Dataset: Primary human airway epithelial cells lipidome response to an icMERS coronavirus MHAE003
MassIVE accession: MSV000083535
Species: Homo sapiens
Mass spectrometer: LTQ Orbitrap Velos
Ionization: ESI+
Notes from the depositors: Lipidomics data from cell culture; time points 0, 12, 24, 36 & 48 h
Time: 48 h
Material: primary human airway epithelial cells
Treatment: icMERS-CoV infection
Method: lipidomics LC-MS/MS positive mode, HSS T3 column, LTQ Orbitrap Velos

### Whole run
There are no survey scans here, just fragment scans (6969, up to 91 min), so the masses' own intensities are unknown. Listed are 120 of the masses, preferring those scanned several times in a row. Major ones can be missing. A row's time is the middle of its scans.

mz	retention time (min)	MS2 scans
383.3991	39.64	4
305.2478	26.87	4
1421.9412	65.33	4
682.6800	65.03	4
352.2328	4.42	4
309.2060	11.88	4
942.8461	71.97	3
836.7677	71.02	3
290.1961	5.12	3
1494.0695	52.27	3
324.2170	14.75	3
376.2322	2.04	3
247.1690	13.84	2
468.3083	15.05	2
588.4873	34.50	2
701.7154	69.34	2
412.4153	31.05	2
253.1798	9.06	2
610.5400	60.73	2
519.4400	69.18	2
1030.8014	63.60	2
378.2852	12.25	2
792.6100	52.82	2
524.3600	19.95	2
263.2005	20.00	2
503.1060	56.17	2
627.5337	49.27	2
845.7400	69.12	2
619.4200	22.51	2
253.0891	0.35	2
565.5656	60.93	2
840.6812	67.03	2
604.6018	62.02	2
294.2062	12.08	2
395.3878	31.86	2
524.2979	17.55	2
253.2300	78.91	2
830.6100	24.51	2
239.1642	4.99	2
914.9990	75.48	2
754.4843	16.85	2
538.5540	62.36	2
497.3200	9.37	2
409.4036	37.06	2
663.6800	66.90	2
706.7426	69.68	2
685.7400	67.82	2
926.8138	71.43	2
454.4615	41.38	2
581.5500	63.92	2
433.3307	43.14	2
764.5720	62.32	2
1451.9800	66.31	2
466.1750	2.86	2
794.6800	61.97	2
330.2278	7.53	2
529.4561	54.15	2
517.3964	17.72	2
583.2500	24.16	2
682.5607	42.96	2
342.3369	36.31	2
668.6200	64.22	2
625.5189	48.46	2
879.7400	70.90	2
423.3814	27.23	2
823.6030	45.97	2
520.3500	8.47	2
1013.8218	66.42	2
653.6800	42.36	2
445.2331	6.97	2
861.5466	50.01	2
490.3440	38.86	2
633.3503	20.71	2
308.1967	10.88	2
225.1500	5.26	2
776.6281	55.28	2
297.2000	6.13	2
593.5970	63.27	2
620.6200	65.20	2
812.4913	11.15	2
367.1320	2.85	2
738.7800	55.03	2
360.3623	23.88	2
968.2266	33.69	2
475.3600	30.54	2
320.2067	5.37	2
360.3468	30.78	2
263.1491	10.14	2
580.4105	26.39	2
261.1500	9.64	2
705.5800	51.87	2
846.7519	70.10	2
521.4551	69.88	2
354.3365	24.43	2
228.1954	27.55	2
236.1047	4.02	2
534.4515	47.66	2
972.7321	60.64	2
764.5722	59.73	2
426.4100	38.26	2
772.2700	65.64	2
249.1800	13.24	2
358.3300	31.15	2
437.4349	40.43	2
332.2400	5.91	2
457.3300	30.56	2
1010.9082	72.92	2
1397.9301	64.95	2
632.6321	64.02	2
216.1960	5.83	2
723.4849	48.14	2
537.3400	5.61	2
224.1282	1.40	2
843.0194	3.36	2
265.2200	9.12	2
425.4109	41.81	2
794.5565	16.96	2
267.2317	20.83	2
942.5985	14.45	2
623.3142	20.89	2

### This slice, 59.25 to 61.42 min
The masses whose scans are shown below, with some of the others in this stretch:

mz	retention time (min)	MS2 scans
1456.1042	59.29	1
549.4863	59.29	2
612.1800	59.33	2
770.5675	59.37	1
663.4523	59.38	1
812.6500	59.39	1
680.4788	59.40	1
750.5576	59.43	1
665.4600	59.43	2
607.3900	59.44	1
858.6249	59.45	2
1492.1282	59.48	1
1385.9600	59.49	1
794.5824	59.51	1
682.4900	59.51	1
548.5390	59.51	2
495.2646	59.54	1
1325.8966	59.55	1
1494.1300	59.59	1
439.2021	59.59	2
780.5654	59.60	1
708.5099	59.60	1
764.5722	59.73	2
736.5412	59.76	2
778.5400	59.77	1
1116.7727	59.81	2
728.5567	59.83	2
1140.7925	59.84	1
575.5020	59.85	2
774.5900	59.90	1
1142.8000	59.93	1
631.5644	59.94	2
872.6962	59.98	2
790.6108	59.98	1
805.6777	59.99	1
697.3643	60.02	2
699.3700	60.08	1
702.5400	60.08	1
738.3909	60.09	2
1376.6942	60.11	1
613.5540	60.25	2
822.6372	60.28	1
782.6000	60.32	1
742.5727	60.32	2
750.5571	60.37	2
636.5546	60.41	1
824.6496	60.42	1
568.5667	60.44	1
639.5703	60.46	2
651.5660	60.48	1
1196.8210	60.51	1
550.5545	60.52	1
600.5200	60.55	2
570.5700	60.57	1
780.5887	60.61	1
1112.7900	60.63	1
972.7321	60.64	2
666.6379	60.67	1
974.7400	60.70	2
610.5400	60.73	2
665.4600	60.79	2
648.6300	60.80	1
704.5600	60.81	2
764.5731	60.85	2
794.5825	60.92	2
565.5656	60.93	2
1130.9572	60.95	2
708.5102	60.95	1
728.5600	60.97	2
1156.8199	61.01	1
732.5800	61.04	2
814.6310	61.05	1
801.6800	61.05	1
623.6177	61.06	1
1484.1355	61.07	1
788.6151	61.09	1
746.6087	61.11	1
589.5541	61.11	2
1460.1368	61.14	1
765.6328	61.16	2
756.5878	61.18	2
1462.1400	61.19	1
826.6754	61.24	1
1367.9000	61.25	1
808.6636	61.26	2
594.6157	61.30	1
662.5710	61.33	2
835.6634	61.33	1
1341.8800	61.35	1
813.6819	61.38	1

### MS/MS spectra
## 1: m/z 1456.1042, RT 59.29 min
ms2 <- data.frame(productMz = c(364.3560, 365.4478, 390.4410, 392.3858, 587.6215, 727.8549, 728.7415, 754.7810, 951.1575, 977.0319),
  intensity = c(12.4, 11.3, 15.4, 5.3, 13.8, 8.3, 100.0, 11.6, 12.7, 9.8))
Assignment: Ion formula probably C82H157N2O14P2+. This ion alone may not settle the call. Much of the strong signal is not assigned to this ion.

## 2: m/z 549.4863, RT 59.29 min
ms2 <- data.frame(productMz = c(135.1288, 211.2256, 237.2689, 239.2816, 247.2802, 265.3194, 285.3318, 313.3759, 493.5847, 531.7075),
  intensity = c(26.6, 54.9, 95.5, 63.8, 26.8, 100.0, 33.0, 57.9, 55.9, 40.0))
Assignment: The ion is C35H65O4+. This scan alone may not settle the call.

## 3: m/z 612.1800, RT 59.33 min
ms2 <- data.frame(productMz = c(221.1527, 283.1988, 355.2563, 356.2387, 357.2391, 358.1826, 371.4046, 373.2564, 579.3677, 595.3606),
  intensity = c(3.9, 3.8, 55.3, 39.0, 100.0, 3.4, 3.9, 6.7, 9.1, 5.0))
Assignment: Likely siloxane background ion. This scan alone may not settle the call. Confidence 0.88.

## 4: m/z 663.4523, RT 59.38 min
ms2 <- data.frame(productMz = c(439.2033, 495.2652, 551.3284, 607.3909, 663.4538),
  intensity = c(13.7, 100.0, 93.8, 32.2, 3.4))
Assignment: [M+H]+ of C42H63O4P, probably Tris(2,4-di-tert-butylphenyl)phosphate, CC(C)(C)c1ccc(OP(=O)(Oc2ccc(C(C)(C)C)cc2C(C)(C)C)Oc2ccc(C(C)(C)C)cc2C(C)(C)C)c(C(C)(C)C)c1. Confidence 0.80. Likely class: Organic phosphoric acids and derivatives.
Annotated peaks:
439.2033: C26H32O4P+
495.2652: C30H40O4P+ (loss of C12H24)
551.3284: C34H48O4P+ (loss of C8H16)
607.3909: C38H56O4P+ (loss of C4H8)
663.4538: C42H64O4P+ precursor
Possible structures for C42H63O4P [M+H]+ (probability):
Tris(2,4-di-tert-butylphenyl)phosphate, CC(C)(C)c1ccc(OP(=O)(Oc2ccc(C(C)(C)C)cc2C(C)(C)C)Oc2ccc(C(C)(C)C)cc2C(C)(C)C)c(C(C)(C)C)c1, p=80%
tris(3,5-ditert-butylphenyl) phosphate, CC(C)(C)c1cc(OP(=O)(Oc2cc(C(C)(C)C)cc(C(C)(C)C)c2)Oc2cc(C(C)(C)C)cc(C(C)(C)C)c2)cc(C(C)(C)C)c1, p=4%
something else, p=16%

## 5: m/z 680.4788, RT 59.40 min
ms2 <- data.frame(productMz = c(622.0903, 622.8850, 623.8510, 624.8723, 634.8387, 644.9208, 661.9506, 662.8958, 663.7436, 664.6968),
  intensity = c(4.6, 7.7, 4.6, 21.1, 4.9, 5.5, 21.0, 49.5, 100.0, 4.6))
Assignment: The ion is C42H67NO4P+. This ion alone may not settle the call. Much of the strong signal is not assigned to this ion.

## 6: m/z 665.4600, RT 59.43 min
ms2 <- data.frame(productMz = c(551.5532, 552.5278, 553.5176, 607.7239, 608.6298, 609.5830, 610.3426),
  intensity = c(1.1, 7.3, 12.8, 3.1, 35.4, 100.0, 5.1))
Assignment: Ion formula probably C42H64O4P+. The selected precursor is its M+2 isotope peak.

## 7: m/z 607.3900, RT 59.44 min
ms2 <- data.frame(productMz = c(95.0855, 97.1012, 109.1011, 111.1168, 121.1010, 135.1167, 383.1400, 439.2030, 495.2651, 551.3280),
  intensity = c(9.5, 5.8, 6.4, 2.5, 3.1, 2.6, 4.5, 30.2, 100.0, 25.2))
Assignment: Likely formula C38H55O4P ([M+H]+, ion C38H56O4P+). Confidence 0.80.
Annotated peaks:
95.0855: C7H11+
97.1012: C7H13+
109.1011: C8H13+
383.1400: C22H24O4P+
439.2030: C26H32O4P+ (loss of C12H24)
495.2651: C30H40O4P+ (loss of C8H16)
551.3280: C34H48O4P+ (loss of C4H8)
Possible structures for C38H55O4P [M+H]+ (probability):
CC(C)(C)c1ccc(OP(=O)(Oc2ccc(C(C)(C)C)cc2C(C)(C)C)Oc2ccc(C(C)(C)C)cc2C(C)(C)C)cc1 (in silico), p=15%
(2-tert-butylphenyl) bis(2,4-ditert-butylphenyl) phosphate, CC(C)(C)c1ccc(OP(=O)(Oc2ccccc2C(C)(C)C)Oc2ccc(C(C)(C)C)cc2C(C)(C)C)c(C(C)(C)C)c1, p=6%
something else, p=79%

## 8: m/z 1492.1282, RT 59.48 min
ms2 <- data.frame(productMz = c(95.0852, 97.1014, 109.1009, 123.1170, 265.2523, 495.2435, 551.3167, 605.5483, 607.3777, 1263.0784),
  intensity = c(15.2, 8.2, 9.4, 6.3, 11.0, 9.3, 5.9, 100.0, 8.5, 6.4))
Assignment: Small ions: 123.1170 C9H15+, 109.1009 C8H13+, 97.1014 C7H13+, 95.0852 C7H11+.

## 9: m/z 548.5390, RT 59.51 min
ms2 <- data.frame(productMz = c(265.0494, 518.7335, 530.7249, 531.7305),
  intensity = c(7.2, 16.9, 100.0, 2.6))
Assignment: The ion is C36H70NO2+. This scan alone may not settle the call. Much of the strong signal is not assigned to this ion.

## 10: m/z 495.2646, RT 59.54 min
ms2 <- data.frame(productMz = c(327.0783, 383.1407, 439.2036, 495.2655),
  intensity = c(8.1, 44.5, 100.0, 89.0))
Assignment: [M+H]+ of C30H39O4P; best candidate, uncertain: tris(4-tert-butylphenyl) phosphate, CC(C)(C)c1ccc(OP(=O)(Oc2ccc(C(C)(C)C)cc2)Oc2ccc(C(C)(C)C)cc2)cc1. Confidence 0.53. Likely class: Organic phosphoric acids and derivatives.
Annotated peaks:
327.0783: C18H16O4P+ (loss of C12H24)
383.1407: C22H24O4P+ (loss of C8H16)
439.2036: C26H32O4P+ (loss of C4H8)
495.2655: C30H40O4P+ precursor
Possible structures for C30H39O4P [M+H]+ (probability):
tris(4-tert-butylphenyl) phosphate, CC(C)(C)c1ccc(OP(=O)(Oc2ccc(C(C)(C)C)cc2)Oc2ccc(C(C)(C)C)cc2)cc1, p=53%
Tris(tert-butylphenyl) phosphate, CC(C)(C)c1ccccc1OP(=O)(Oc1ccccc1C(C)(C)C)Oc1ccccc1C(C)(C)C, p=9%
tris[4-(2-methylpropyl)phenyl] phosphate, CC(C)Cc1ccc(OP(=O)(Oc2ccc(CC(C)C)cc2)Oc2ccc(CC(C)C)cc2)cc1, p=6%
something else, p=32%

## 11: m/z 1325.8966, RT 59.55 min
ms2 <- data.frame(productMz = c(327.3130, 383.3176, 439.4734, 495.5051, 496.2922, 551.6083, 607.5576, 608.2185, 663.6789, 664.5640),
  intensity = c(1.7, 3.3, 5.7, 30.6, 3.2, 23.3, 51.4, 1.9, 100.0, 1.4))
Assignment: Ion formula probably C84H127O8P2+. This ion alone may not settle the call. Much of the strong signal is not assigned to this ion.

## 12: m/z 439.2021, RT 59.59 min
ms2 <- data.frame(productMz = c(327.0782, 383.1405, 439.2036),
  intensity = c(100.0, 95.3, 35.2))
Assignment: Likely formula C26H31O4P ([M+H]+, ion C26H32O4P+). Confidence 0.78.
Annotated peaks:
327.0782: C18H16O4P+ (loss of C8H16)
383.1405: C22H24O4P+ (loss of C4H8)
439.2036: C26H32O4P+ precursor

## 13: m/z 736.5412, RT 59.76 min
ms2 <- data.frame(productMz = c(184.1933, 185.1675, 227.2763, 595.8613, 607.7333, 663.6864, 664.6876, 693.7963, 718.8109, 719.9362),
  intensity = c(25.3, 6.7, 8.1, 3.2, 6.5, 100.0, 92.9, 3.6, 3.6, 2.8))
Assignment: Ion formula probably C51H71NNaO+. Much of the strong signal is not assigned to this ion.

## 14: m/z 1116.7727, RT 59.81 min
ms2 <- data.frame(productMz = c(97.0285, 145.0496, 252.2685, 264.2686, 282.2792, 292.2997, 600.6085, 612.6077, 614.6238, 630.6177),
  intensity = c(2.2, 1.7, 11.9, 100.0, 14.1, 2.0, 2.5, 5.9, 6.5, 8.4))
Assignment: [M+H-H2O]+ of C60H111NO18; a weak lead is iGb3Cer d18:1/24:1, CCCCCCCCC=CCCCCCCCCCCCCCC(=O)NC(COC1OC(CO)C(OC2OC(CO)C(O)C(OC3OC(CO)C(O)C(O)C3O)C2O)C(O)C1O)C(O)C=CCCCCCCCCCCCCC or something close to it. Confidence 0.51. Likely class: Sphingolipids.
Annotated peaks:
252.2685: C17H34N+
264.2686: C18H34N+
282.2792: C18H36NO+
614.6238: C42H80NO+
630.6177: C42H80NO2+

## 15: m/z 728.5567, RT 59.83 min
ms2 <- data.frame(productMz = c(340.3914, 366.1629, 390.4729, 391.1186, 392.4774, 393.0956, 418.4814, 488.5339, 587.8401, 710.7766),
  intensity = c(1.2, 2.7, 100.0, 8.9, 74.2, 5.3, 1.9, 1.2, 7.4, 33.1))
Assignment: The ion is C41H79NO7P+. This scan alone may not settle the call. Much of the strong signal is not assigned to this ion.

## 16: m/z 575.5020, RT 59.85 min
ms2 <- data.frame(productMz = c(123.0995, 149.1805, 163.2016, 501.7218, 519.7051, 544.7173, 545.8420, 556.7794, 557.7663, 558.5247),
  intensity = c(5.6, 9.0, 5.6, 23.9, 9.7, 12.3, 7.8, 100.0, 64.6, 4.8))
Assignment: Likely inorganic or metal-containing ion. Confidence 0.65.

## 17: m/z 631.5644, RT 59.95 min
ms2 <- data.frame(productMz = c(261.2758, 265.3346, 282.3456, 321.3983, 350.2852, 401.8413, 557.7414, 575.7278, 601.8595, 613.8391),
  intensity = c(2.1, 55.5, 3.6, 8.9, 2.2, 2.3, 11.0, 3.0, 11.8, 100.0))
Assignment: Ion formula probably C41H75O4+. This scan alone may not settle the call. Much of the strong signal is not assigned to this ion.

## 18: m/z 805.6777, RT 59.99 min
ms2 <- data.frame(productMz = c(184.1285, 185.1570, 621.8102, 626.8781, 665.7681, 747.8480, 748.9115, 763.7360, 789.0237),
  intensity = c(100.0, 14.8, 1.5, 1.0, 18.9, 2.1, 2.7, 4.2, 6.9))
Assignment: Ion formula probably C45H94N2O7P+. This scan alone may not settle the call. Much of the strong signal is not assigned to this ion.

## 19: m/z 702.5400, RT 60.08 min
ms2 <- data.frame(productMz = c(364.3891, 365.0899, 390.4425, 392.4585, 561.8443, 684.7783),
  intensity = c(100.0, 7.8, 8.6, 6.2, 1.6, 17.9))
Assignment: The ion is C39H77NO7P+. This scan alone may not settle the call. Much of the strong signal is not assigned to this ion.

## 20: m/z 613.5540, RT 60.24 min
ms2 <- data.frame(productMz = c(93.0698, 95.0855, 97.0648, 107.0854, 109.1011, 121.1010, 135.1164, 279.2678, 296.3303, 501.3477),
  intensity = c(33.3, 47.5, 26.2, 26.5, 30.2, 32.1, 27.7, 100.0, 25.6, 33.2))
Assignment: Small ions: 135.1164 C10H15+, 121.1010 C9H13+, 109.1011 C8H13+, 107.0854 C8H11+, 97.0648 C6H9O+, 95.0855 C7H11+, 93.0698 C7H9+.

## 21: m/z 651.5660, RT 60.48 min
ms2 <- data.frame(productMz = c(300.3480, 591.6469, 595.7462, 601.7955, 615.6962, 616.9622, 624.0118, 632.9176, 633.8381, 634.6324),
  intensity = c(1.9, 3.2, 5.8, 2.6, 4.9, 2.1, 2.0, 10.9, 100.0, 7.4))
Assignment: Likely inorganic or metal-containing ion. Confidence 0.65.

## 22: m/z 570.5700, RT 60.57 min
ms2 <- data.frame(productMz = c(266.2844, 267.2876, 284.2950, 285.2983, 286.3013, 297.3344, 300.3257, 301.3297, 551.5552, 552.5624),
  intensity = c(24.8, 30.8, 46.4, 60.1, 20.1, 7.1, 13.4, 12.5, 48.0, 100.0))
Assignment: Losses from the precursor: H2O to 552.5624.

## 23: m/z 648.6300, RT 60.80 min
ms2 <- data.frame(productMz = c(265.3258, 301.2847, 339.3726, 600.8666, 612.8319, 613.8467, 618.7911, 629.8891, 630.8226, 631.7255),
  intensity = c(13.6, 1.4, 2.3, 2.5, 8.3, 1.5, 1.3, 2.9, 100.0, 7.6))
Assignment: Likely inorganic or metal-containing ion. Confidence 0.65.

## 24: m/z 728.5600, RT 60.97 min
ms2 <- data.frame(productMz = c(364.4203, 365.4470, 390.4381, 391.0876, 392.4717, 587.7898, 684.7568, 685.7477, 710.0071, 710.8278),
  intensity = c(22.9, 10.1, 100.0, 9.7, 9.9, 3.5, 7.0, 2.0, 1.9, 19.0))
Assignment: The ion is C41H79NO7P+. This scan alone may not settle the call. Much of the strong signal is not assigned to this ion.

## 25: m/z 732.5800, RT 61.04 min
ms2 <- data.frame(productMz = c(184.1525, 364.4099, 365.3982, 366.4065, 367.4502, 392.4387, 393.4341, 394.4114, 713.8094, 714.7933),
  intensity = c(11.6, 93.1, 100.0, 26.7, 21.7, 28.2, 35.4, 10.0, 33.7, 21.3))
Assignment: Ion formula probably C41H81NO7P+. The selected precursor is its M+2 isotope peak.

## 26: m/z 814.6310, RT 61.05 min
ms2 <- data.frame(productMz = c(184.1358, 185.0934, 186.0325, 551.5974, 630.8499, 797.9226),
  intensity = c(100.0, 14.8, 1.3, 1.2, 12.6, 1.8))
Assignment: Ion formula probably C46H89NO8P+.

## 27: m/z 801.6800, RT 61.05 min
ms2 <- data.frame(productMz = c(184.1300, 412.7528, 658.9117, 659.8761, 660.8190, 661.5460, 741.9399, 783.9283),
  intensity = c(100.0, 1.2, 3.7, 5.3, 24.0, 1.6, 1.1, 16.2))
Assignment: Ion formula probably C46H94N2O6P+. This scan alone may not settle the call. Much of the strong signal is not assigned to this ion.

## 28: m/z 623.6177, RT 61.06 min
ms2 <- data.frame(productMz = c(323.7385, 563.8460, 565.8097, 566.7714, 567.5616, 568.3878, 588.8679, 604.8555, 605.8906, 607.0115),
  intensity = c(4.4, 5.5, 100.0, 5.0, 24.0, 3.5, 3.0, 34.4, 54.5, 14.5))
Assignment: Likely inorganic or metal-containing ion. Confidence 0.65.

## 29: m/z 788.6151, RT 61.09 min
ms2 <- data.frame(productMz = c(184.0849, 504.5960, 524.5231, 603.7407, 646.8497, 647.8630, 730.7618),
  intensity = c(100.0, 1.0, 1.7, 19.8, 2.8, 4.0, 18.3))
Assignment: Ion formula probably C44H87NO8P+. Confidence 0.74. Likely class: Glycerophospholipids.

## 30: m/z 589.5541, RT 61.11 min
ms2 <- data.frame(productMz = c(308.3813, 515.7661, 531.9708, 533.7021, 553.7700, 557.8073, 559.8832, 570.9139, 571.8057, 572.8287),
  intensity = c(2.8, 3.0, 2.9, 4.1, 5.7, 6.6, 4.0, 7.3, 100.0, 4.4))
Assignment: Likely inorganic or metal-containing ion. Confidence 0.65.

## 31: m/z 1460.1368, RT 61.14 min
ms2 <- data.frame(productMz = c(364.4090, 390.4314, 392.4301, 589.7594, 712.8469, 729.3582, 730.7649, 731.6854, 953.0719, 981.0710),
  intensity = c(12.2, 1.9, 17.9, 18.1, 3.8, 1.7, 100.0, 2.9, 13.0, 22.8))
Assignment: The ion is C82H161N2O14P2+. This ion alone may not settle the call. Much of the strong signal is not assigned to this ion.

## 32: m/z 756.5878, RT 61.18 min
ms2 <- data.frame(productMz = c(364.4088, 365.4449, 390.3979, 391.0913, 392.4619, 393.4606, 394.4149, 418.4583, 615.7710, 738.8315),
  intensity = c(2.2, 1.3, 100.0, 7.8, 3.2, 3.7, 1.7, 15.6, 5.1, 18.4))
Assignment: The ion is C43H83NO7P+. This scan alone may not settle the call. Much of the strong signal is not assigned to this ion.

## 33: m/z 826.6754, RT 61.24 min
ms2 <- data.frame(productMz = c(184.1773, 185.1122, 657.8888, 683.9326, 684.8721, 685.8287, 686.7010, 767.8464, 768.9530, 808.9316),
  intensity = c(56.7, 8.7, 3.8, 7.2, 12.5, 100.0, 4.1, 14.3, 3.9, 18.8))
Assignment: Ion formula probably C48H92NO9+. This ion alone may not settle the call. Much of the strong signal is not assigned to this ion.

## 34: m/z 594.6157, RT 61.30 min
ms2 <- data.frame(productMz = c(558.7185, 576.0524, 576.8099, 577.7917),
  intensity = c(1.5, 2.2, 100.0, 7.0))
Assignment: Likely inorganic or metal-containing ion. Confidence 0.65.

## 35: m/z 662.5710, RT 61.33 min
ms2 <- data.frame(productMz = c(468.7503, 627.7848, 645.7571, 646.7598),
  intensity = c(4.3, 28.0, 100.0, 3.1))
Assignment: The ion is C41H76NO5+. This scan alone may not settle the call. Much of the strong signal is not assigned to this ion.

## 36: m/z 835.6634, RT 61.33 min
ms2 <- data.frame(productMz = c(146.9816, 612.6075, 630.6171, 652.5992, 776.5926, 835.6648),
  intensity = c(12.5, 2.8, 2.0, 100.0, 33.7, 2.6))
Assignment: Lipid SM 42:2;O2 (C47H93N2O6P, [M+Na]+); chains and positions are not fixed. Confidence 0.95.
Annotated peaks:
146.9816: C2H5NaO4P+
776.5926: C44H84NNaO6P+ (loss of C3H9N)
835.6648: C47H93N2NaO6P+ precursor

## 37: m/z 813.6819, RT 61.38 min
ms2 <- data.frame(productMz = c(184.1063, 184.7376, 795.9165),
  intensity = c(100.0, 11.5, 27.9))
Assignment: Appears at about the same time as scan 36, and the two masses fit one molecule, C47H93N2O6P, as [M+Na]+ there and [M+H]+ here. That would make the ion C47H94N2O6P+.

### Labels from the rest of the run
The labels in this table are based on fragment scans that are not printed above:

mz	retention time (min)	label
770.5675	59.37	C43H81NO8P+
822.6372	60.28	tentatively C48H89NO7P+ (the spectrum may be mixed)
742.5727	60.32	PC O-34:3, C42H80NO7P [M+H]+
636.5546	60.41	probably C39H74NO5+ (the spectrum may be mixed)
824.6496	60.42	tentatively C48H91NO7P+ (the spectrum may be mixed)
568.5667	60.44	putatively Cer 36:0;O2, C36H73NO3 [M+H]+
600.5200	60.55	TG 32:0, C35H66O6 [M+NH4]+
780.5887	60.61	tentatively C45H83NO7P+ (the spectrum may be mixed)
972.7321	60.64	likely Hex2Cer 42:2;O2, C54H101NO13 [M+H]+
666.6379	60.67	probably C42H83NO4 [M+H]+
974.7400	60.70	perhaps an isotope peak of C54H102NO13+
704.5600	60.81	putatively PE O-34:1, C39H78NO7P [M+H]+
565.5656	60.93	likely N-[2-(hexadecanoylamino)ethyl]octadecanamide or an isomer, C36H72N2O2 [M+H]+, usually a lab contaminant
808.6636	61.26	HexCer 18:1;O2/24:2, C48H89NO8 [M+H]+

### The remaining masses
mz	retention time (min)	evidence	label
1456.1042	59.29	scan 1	tentatively C82H157N2O14P2+ (the spectrum may be mixed)
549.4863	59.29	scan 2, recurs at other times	probably C35H65O4+ (perhaps background, or a peak's tail)
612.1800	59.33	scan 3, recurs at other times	probably a siloxane background ion (perhaps background, or a peak's tail)
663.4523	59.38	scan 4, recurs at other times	likely Tris(2,4-di-tert-butylphenyl)phosphate, C42H63O4P [M+H]+, usually a lab contaminant (perhaps background, or a peak's tail)
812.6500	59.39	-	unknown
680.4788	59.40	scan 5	probably C42H67NO4P+ (the spectrum may be mixed)
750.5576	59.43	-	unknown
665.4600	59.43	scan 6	perhaps an isotope peak of C42H64O4P+
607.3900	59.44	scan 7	probably C38H55O4P [M+H]+
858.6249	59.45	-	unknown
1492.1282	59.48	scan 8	unknown
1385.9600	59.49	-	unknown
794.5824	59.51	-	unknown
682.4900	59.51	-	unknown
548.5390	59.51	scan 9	probably C36H70NO2+ (the spectrum may be mixed)
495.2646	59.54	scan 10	tentatively tris(4-tert-butylphenyl) phosphate, C30H39O4P [M+H]+, usually a lab contaminant
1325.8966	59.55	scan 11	tentatively C84H127O8P2+ (the spectrum may be mixed)
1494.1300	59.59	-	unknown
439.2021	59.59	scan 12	probably C26H31O4P [M+H]+
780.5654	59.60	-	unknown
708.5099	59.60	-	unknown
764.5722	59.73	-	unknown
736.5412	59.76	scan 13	tentatively C51H71NNaO+ (the spectrum may be mixed)
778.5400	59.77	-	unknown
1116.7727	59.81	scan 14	tentatively iGb3Cer d18:1/24:1 or an isomer, C60H111NO18 [M+H-H2O]+
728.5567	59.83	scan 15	probably C41H79NO7P+ (the spectrum may be mixed)
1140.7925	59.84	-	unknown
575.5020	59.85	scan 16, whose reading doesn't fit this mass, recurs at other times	unknown (perhaps background, or a peak's tail)
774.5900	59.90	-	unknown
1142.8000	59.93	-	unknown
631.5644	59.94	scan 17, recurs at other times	tentatively C41H75O4+ (the spectrum may be mixed) (perhaps background, or a peak's tail)
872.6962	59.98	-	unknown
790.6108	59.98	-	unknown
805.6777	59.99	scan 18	tentatively C45H94N2O7P+ (the spectrum may be mixed)
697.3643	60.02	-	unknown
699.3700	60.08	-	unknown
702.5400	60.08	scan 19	probably C39H77NO7P+ (the spectrum may be mixed)
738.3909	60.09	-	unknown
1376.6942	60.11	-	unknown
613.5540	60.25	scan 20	unknown
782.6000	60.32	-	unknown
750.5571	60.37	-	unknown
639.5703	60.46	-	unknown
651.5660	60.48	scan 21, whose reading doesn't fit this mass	unknown
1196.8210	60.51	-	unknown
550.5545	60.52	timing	probably [M+H-H2O]+ of the molecule that gives 568.5667 (putatively Cer 36:0;O2)
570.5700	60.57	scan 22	unknown
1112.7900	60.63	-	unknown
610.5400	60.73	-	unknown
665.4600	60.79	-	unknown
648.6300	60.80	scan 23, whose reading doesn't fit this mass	unknown
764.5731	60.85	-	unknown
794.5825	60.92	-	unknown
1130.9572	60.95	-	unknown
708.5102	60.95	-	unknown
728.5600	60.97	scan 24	probably C41H79NO7P+ (the spectrum may be mixed)
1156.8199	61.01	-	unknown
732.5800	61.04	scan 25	perhaps an isotope peak of C41H81NO7P+
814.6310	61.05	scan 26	tentatively C46H89NO8P+
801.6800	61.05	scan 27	tentatively C46H94N2O6P+ (the spectrum may be mixed)
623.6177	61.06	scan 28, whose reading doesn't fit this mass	unknown
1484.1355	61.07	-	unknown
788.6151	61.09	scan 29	tentatively C44H87NO8P+
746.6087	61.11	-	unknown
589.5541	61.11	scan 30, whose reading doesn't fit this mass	unknown
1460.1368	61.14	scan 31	probably C82H161N2O14P2+ (the spectrum may be mixed)
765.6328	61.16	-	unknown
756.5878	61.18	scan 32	probably C43H83NO7P+ (the spectrum may be mixed)
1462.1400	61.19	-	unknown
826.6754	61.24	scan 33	tentatively C48H92NO9+ (the spectrum may be mixed)
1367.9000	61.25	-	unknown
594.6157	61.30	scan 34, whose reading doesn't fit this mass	unknown
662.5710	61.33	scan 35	probably C41H76NO5+ (the spectrum may be mixed)
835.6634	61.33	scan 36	SM 42:2;O2, C47H93N2O6P [M+Na]+
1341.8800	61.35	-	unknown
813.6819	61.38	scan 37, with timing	probably [M+H]+ of the molecule that gives 835.6634 (SM 42:2;O2)

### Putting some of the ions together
- At 60.44 min, 2 masses probably come from one molecule, putatively Cer 36:0;O2 (C36H73NO3): 568.5667 [M+H]+ and 550.5545 [M+H-H2O]+.
- At 61.33 min, 2 masses probably come from one molecule, SM 42:2;O2 (C47H93N2O6P): 835.6634 [M+Na]+ and 813.6819 [M+H]+.